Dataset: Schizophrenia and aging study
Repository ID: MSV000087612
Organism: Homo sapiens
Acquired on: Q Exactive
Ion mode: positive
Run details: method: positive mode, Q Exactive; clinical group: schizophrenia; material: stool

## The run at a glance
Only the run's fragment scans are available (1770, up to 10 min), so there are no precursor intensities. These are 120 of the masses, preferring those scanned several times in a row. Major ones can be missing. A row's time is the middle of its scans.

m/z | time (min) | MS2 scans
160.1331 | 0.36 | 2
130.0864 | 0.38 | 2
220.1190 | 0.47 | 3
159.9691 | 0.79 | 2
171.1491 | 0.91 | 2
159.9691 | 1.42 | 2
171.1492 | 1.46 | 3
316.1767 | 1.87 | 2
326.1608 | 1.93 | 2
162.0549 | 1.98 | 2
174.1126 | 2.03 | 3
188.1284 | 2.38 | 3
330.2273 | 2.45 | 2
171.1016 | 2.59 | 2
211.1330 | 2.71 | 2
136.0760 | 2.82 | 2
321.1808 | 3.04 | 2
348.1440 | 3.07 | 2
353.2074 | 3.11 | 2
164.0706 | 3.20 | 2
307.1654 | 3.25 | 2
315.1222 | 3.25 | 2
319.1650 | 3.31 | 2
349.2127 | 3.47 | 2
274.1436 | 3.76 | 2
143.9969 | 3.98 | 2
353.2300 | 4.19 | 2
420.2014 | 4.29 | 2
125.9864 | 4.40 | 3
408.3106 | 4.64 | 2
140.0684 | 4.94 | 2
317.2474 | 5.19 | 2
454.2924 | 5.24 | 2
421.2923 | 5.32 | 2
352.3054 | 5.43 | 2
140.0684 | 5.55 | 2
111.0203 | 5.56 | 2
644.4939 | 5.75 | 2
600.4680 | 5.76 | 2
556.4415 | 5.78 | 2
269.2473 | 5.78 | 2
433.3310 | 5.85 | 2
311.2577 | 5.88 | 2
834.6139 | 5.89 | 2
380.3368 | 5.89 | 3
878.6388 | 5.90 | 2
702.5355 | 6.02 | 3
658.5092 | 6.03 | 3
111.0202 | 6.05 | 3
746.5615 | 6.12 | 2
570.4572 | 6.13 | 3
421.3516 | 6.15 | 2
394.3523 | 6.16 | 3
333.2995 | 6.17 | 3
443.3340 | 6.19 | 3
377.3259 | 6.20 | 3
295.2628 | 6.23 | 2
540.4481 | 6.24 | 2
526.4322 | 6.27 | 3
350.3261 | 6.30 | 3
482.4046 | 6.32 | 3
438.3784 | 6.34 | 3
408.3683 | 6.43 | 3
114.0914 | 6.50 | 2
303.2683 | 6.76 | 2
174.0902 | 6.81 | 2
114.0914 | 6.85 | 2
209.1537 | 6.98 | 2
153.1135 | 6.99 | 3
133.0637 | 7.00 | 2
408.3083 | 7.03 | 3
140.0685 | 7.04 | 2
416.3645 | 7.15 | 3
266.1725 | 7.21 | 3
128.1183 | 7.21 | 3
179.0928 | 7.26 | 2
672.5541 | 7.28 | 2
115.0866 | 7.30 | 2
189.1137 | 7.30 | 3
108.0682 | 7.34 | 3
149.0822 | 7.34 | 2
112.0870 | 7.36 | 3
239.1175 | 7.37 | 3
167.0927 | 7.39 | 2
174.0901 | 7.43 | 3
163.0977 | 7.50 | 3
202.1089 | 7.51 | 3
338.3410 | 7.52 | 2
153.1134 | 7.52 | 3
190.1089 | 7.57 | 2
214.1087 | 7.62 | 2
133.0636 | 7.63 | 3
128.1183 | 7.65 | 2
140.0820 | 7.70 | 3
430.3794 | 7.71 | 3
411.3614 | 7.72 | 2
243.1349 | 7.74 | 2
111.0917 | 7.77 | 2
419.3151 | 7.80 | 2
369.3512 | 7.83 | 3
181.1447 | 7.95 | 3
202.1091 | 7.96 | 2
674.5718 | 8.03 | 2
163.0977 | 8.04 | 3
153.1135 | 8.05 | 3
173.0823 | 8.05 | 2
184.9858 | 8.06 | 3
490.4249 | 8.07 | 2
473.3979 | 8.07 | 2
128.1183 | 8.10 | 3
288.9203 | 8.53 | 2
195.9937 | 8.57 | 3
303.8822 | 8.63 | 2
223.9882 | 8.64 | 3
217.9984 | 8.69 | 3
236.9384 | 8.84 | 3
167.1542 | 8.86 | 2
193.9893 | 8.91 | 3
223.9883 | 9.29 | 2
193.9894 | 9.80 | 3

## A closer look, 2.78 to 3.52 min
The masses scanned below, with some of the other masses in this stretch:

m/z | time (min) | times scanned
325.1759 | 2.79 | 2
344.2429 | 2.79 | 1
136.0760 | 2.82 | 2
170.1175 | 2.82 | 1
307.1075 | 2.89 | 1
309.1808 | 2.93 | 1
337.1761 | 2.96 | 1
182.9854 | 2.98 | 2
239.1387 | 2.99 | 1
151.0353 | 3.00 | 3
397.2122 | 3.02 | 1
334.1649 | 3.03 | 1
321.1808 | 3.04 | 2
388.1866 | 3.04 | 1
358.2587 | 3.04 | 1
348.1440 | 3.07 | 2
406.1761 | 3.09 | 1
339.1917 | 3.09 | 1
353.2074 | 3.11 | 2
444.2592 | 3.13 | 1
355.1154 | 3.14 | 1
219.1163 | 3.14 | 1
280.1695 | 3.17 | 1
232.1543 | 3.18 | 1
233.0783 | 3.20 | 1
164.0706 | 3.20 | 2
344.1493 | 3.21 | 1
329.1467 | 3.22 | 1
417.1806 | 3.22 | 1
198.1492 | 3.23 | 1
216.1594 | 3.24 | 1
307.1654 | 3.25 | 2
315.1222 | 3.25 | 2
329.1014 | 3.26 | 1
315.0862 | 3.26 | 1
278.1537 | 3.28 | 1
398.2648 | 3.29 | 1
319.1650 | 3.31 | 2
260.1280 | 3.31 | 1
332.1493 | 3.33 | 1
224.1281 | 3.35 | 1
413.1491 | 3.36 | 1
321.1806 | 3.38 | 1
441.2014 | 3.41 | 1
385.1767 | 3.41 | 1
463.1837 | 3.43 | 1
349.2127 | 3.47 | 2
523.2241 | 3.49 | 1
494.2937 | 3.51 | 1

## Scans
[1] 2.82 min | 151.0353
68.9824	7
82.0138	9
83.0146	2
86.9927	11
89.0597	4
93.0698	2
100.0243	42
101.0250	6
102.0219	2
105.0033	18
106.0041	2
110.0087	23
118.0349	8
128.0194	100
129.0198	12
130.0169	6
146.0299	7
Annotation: Likely magnesium adduct ion: MgC5H7N2O2+. Estimated probability 0.79.

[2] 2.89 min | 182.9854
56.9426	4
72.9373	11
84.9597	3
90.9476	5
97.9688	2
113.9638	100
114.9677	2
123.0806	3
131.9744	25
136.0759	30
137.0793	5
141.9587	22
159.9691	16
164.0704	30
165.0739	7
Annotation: Reads as inorganic or metal-containing ion. Estimated probability 0.80.

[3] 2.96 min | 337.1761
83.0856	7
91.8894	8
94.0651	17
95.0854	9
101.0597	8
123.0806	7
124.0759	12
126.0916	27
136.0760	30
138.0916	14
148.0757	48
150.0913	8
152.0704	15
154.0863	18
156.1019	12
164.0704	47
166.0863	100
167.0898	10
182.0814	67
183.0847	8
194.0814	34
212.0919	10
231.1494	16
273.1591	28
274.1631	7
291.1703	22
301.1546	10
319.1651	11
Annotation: Likely formula C17H24N2O5 ([M+H]+, ion C17H25N2O5+). Estimated probability 0.79.
Peak assignments: 319.1651 = C17H23N2O4+ (H2O lost) | 301.1546 = C17H21N2O3+ (2 H2O lost) | 291.1703 = C16H23N2O3+ (CH2O2 lost) | 273.1591 = C16H21N2O2+ (CH2O2 + H2O lost) | 231.1494 = C14H19N2O+ | 212.0919 = C10H14NO4+ | 194.0814 = C10H12NO3+ | 182.0814 = C9H12NO3+ | 166.0863 = C9H12NO2+ | 164.0704 = C9H10NO2+ | 156.1019 = C8H14NO2+ | 154.0863 = C8H12NO2+ | 152.0704 = C8H10NO2+ | 150.0913 = C9H12NO+ | 148.0757 = C9H10NO+ | 138.0916 = C8H12NO+ | 136.0760 = C8H10NO+ | 126.0916 = C7H12NO+ | 124.0759 = C7H10NO+ | 123.0806 = C8H11O+ | 101.0597 = C5H9O2+ | 95.0854 = C7H11+ | 94.0651 = C6H8N+ | 83.0856 = C6H11+

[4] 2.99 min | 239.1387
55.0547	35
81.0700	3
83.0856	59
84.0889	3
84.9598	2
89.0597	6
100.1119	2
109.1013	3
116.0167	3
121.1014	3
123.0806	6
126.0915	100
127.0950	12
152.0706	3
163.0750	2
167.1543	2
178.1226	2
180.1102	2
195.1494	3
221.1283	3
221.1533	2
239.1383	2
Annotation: The ion is C12H19N2O3+. Estimated probability 0.99.
Peak assignments: 239.1383 = C12H19N2O3+ precursor | 126.0915 = C7H12NO+ | 123.0806 = C8H11O+ | 83.0856 = C6H11+ | 55.0547 = C4H7+

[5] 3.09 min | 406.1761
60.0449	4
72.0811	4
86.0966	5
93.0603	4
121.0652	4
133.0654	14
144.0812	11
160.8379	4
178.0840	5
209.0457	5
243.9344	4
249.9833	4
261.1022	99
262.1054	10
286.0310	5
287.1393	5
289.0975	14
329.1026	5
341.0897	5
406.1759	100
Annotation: Likely formula C23H23N3O4 ([M+H]+, ion C23H24N3O4+). Estimated probability 0.82.
Peak assignments: 406.1759 = C23H24N3O4+ precursor | 289.0975 = C18H13N2O2+ | 287.1393 = C16H19N2O3+ | 261.1022 = C17H13N2O+ | 144.0812 = C10H10N+ | 133.0654 = C9H9O+ | 121.0652 = C8H9O+ | 86.0966 = C5H12N+ | 72.0811 = C4H10N+

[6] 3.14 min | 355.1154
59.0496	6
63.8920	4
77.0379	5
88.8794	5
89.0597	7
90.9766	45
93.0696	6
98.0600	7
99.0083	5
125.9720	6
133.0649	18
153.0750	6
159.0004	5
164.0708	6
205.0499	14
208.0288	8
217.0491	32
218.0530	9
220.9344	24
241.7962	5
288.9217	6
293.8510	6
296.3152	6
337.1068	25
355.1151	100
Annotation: Fragments with one fitting formula: 98.0600 C5H8NO+, 93.0696 C7H9+, 89.0597 C4H9O2+, 59.0496 C3H7O+. Possible markers: 89.0597 (polyethylene glycol unit).

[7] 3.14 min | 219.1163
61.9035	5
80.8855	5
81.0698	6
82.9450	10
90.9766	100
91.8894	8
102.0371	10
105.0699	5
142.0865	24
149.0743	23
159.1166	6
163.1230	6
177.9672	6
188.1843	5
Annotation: The ion is C9H19N2O2S+. This scan alone may not settle the call. Some main peaks are unassigned, so the spectrum may be mixed.

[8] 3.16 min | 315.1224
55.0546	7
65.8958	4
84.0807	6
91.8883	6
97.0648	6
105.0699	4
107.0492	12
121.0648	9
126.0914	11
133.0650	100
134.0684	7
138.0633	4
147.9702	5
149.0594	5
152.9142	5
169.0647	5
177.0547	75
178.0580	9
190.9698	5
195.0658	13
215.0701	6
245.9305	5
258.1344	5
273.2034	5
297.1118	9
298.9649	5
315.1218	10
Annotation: Likely formula C18H18O5 ([M+H]+, ion C18H19O5+). Estimated probability 0.80.
Candidates for C18H18O5 [M+H]+, with the chance of each: 0.15 5-Hydroxyenterolactone, O=C1OCC(Cc2cccc(O)c2)C1Cc1cc(O)cc(O)c1 | 0.09 4'-Hydroxyenterolactone, O=C1OCC(Cc2ccc(O)c(O)c2)C1Cc1cccc(O)c1 | 0.07 6-Hydroxyenterolactone, O=C1OCC(Cc2cccc(O)c2)C1Cc1cc(O)ccc1O | 0.05 4-Hydroxyenterolactone, O=C1OCC(Cc2cccc(O)c2)C1Cc1ccc(O)c(O)c1 | 0.04 7-Hydroxyenterolactone, O=C1OCC(Cc2cccc(O)c2)C1C(O)c1cccc(O)c1 | 0.60 other
Peak assignments: 315.1218 = C18H19O5+ precursor | 297.1118 = C18H17O4+ (H2O lost) | 215.0701 = C13H11O3+ | 195.0658 = C10H11O4+ | 177.0547 = C10H9O3+ | 169.0647 = C12H9O+ | 149.0594 = C9H9O2+ | 133.0650 = C9H9O+ | 121.0648 = C8H9O+ | 107.0492 = C7H7O+ | 105.0699 = C8H9+ | 97.0648 = C6H9O+ | 55.0546 = C4H7+

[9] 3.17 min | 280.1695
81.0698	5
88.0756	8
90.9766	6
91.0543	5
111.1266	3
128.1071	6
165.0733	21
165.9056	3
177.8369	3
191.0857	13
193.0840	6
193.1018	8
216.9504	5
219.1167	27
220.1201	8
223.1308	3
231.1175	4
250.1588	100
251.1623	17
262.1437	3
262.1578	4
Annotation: Likely formula C19H21NO ([M+H]+, ion C19H22NO+). Estimated probability 0.92.
Peak assignments: 250.1588 = C18H20N+ (CH2O lost) | 219.1167 = C17H15+ (C2H7NO lost) | 193.1018 = C15H13+ (C4H9NO lost) | 191.0857 = C15H11+ (C4H11NO lost) | 128.1071 = C7H14NO+ | 91.0543 = C7H7+ | 88.0756 = C4H10NO+ | 81.0698 = C6H9+

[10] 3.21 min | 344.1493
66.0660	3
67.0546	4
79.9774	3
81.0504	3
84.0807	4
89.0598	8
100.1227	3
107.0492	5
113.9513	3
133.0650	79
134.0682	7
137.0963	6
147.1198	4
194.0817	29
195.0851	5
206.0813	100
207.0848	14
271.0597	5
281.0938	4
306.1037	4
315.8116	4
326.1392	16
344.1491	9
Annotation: Likely formula C19H21NO5 ([M+H]+, ion C19H22NO5+). Estimated probability 0.89.
Peak assignments: 344.1491 = C19H22NO5+ precursor | 326.1392 = C19H20NO4+ (H2O lost) | 271.0597 = C15H11O5+ (C4H11N lost) | 206.0813 = C11H12NO3+ | 194.0817 = C10H12NO3+ | 137.0963 = C9H13O+ | 133.0650 = C9H9O+ | 107.0492 = C7H7O+ | 84.0807 = C5H10N+

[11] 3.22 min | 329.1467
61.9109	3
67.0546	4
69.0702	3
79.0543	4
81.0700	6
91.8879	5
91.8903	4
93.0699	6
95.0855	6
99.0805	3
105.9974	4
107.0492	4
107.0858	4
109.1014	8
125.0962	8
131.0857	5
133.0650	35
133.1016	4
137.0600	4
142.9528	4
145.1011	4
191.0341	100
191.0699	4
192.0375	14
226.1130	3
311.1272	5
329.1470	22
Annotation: The ion is C16H22N2NaO4+. This ion alone may not settle the call. Estimated probability 0.92.
Peak assignments: 329.1470 = C16H22N2NaO4+ precursor | 191.0341 = C10H7O4+ | 145.1011 = C11H13+ | 133.0650 = C9H9O+ | 131.0857 = C10H11+ | 125.0962 = C8H13O+ | 109.1014 = C8H13+ | 107.0858 = C8H11+ | 107.0492 = C7H7O+ | 95.0855 = C7H11+ | 93.0699 = C7H9+ | 81.0700 = C6H9+ | 79.0543 = C6H7+ | 67.0546 = C5H7+

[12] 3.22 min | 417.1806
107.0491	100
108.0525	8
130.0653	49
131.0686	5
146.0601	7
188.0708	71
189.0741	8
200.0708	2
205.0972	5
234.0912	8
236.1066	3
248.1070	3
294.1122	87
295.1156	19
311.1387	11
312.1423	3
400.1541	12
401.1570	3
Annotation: Likely formula C25H24N2O4 ([M+H]+, ion C25H25N2O4+). Estimated probability 0.99.
Peak assignments: 400.1541 = C25H22NO4+ (NH3 lost) | 311.1387 = C18H19N2O3+ | 294.1122 = C18H16NO3+ | 234.0912 = C16H12NO+ | 205.0972 = C11H13N2O2+ | 188.0708 = C11H10NO2+ | 146.0601 = C9H8NO+ | 130.0653 = C9H8N+ | 107.0491 = C7H7O+

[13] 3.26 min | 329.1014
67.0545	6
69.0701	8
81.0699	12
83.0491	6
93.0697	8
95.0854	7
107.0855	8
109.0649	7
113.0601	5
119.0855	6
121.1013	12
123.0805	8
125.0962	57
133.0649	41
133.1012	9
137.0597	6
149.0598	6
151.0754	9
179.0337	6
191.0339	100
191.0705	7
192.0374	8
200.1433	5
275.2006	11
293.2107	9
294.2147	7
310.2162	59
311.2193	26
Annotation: Ion formula probably C18H17O6+.

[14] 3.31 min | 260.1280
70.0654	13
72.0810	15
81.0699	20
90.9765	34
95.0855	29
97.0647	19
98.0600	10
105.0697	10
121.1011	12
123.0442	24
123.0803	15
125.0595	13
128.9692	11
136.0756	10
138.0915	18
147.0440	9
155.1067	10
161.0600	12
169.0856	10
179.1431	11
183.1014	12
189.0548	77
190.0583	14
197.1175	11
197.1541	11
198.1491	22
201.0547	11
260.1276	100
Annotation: Likely formula C15H17NO3 ([M+H]+, ion C15H18NO3+). Estimated probability 0.87.
Candidates for C15H17NO3 [M+H]+, with the chance of each: 0.23 O=C(C=CC=Cc1ccc(O)c(O)c1)N1CCCC1 (in silico) | 0.77 other
Peak assignments: 260.1276 = C15H18NO3+ precursor | 201.0547 = C12H9O3+ (C3H9N lost) | 189.0548 = C11H9O3+ (C4H9N lost) | 183.1014 = C10H15O3+ (C5H3N lost) | 169.0856 = C9H13O3+ (C6H5N lost) | 161.0600 = C10H9O2+ (C5H9NO lost) | 155.1067 = C9H15O2+ | 147.0440 = C9H7O2+ | 138.0915 = C8H12NO+ | 136.0756 = C8H10NO+ | 125.0595 = C7H9O2+ | 123.0803 = C8H11O+ | 123.0442 = C7H7O2+ | 121.1011 = C9H13+ | 105.0697 = C8H9+ | 98.0600 = C5H8NO+ | 97.0647 = C6H9O+ | 95.0855 = C7H11+ | 81.0699 = C6H9+ | 72.0810 = C4H10N+ | 70.0654 = C4H8N+

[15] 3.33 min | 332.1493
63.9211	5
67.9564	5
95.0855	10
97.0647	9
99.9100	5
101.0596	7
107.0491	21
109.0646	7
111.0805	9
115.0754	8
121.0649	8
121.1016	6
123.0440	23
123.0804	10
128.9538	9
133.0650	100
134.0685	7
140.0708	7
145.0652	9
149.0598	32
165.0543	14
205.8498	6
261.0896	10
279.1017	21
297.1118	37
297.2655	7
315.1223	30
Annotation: Appears at about the same time as scan 8, and the two masses fit one molecule, C18H18O5, as [M+H]+ there and [M+NH4]+ here. So this ion is probably C18H22NO5+.
Candidates for C18H18O5 [M+NH4]+, with the chance of each: 0.16 5-Hydroxyenterolactone, O=C1OCC(Cc2cccc(O)c2)C1Cc1cc(O)cc(O)c1 | 0.09 4-Hydroxyenterolactone, O=C1OCC(Cc2cccc(O)c2)C1Cc1ccc(O)c(O)c1 | 0.04 2-Hydroxyenterolactone, O=C1OCC(Cc2cccc(O)c2)C1Cc1cccc(O)c1O | 0.71 other
Peak assignments: 315.1223 = C18H19O5+ (NH3 lost) | 297.1118 = C18H17O4+ (H2O + NH3 lost) | 279.1017 = C18H15O3+ (2 H2O + NH3 lost) | 165.0543 = C9H9O3+ | 149.0598 = C9H9O2+ | 145.0652 = C10H9O+ | 133.0650 = C9H9O+ | 123.0804 = C8H11O+ | 123.0440 = C7H7O2+ | 121.1016 = C9H13+ | 121.0649 = C8H9O+ | 115.0754 = C6H11O2+ | 111.0805 = C7H11O+ | 109.0646 = C7H9O+ | 107.0491 = C7H7O+ | 101.0596 = C5H9O2+ | 97.0647 = C6H9O+ | 95.0855 = C7H11+

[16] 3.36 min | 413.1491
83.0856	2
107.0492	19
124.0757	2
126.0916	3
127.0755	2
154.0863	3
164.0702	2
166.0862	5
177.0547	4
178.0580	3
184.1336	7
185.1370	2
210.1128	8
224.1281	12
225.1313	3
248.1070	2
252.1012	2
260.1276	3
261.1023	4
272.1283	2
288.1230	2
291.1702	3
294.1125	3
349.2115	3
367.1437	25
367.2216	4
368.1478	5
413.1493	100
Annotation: Losses from the precursor: CH2O2 to 367.1437. Fragments with one fitting formula: 154.0863 C8H12NO2+, 127.0755 C7H11O2+, 126.0916 C7H12NO+, 124.0757 C7H10NO+, 107.0492 C7H7O+, 83.0856 C6H11+. Ranked ion formulas (unconfirmed): C17H25N4O6S+, score 0.37.

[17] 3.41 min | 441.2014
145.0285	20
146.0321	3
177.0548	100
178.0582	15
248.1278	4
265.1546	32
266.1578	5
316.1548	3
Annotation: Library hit: Diferuloyl putrescine; C24H28N2O6; [M+H]+; c1cc(O)c(OC)cc1C=CC(=O)NCCCCNC(=O)C=Cc1ccc(O)c(OC)c1.
Peak assignments: 265.1546 = C14H21N2O3+ from *NCCCCNC(=O)C=Cc1ccc(O)c(OC)c1 | 248.1278 = C14H18NO3+ from *CCCCNC(=O)C=Cc1ccc(O)c(OC)c1 | 177.0548 = C10H9O3+ feruloyl acylium | 145.0285 = C9H5O2+

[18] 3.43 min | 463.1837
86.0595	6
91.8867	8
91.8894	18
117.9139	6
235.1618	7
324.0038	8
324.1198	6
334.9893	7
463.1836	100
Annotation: Elutes with scan 17, and together they fit one molecule, C24H28N2O6, as [M+H]+ there and [M+Na]+ here. So this ion is probably C24H28N2NaO6+.

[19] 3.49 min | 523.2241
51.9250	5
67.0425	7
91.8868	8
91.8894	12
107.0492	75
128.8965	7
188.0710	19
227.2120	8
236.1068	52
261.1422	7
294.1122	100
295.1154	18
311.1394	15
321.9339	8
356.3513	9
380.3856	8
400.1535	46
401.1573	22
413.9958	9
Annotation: Ion formula probably C32H31N2O5+. Estimated probability 0.69.
Peak assignments: 400.1535 = C25H22NO4+ | 311.1394 = C18H19N2O3+ | 294.1122 = C18H16NO3+ | 236.1068 = C16H14NO+ | 188.0710 = C11H10NO2+ | 107.0492 = C7H7O+

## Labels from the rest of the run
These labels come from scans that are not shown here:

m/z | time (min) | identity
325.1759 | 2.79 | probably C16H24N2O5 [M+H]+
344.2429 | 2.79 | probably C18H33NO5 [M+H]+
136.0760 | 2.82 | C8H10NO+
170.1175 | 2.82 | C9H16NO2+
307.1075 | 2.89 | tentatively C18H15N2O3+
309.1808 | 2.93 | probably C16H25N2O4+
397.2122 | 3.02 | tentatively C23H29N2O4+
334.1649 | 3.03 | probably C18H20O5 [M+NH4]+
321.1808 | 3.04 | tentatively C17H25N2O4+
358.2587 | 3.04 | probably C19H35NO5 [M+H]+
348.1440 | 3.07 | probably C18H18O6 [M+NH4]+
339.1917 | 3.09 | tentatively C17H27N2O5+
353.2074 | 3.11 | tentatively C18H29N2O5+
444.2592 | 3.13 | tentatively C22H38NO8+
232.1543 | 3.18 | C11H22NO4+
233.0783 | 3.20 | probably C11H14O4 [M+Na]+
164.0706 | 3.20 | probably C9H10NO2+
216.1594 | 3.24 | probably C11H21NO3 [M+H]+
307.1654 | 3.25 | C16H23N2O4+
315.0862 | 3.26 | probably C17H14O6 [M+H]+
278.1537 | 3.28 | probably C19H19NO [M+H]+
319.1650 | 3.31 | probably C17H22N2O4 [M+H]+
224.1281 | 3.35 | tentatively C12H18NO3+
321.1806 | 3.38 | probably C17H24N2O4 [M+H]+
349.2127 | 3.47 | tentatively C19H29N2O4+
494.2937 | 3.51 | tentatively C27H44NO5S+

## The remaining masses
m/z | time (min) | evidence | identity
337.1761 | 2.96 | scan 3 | probably C17H24N2O5 [M+H]+
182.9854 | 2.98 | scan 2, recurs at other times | probably an inorganic or metal-containing ion (perhaps background, or a peak's tail)
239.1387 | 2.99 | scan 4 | C12H19N2O3+
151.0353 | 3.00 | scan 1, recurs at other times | probably a magnesium adduct ion (perhaps background, or a peak's tail)
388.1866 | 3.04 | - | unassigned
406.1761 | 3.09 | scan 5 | probably C23H23N3O4 [M+H]+
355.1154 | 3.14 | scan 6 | unassigned
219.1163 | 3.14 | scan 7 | probably C9H19N2O2S+ (the spectrum may be mixed)
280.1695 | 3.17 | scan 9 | probably C19H21NO [M+H]+
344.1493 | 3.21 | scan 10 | probably C19H21NO5 [M+H]+
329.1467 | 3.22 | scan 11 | probably C16H22N2NaO4+
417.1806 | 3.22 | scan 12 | probably C25H24N2O4 [M+H]+
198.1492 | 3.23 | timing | probably [M+H-H2O]+ of the molecule that gives 216.1594 (C11H21NO3)
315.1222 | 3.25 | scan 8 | probably C18H18O5 [M+H]+
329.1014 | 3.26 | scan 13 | tentatively C18H17O6+
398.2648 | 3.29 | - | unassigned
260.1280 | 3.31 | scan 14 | probably C15H17NO3 [M+H]+
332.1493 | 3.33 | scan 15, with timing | probably [M+NH4]+ of the molecule that gives 315.1222 (C18H18O5)
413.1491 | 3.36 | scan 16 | unassigned
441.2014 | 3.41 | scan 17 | putatively Diferuloyl putrescine, C24H28N2O6 [M+H]+
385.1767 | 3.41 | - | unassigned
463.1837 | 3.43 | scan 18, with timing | probably [M+Na]+ of the molecule that gives 441.2014 (putatively Diferuloyl putrescine)
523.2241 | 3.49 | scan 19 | tentatively C32H31N2O5+

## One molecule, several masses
- At 3.24 min, 2 masses probably come from one molecule, C11H21NO3: 216.1594 [M+H]+ and 198.1492 [M+H-H2O]+.
- At 3.25 min, 2 masses probably come from one molecule, C18H18O5: 315.1222 [M+H]+ and 332.1493 [M+NH4]+.
- At 3.41 min, 2 masses probably come from one molecule, putatively Diferuloyl putrescine (C24H28N2O6): 441.2014 [M+H]+ and 463.1837 [M+Na]+.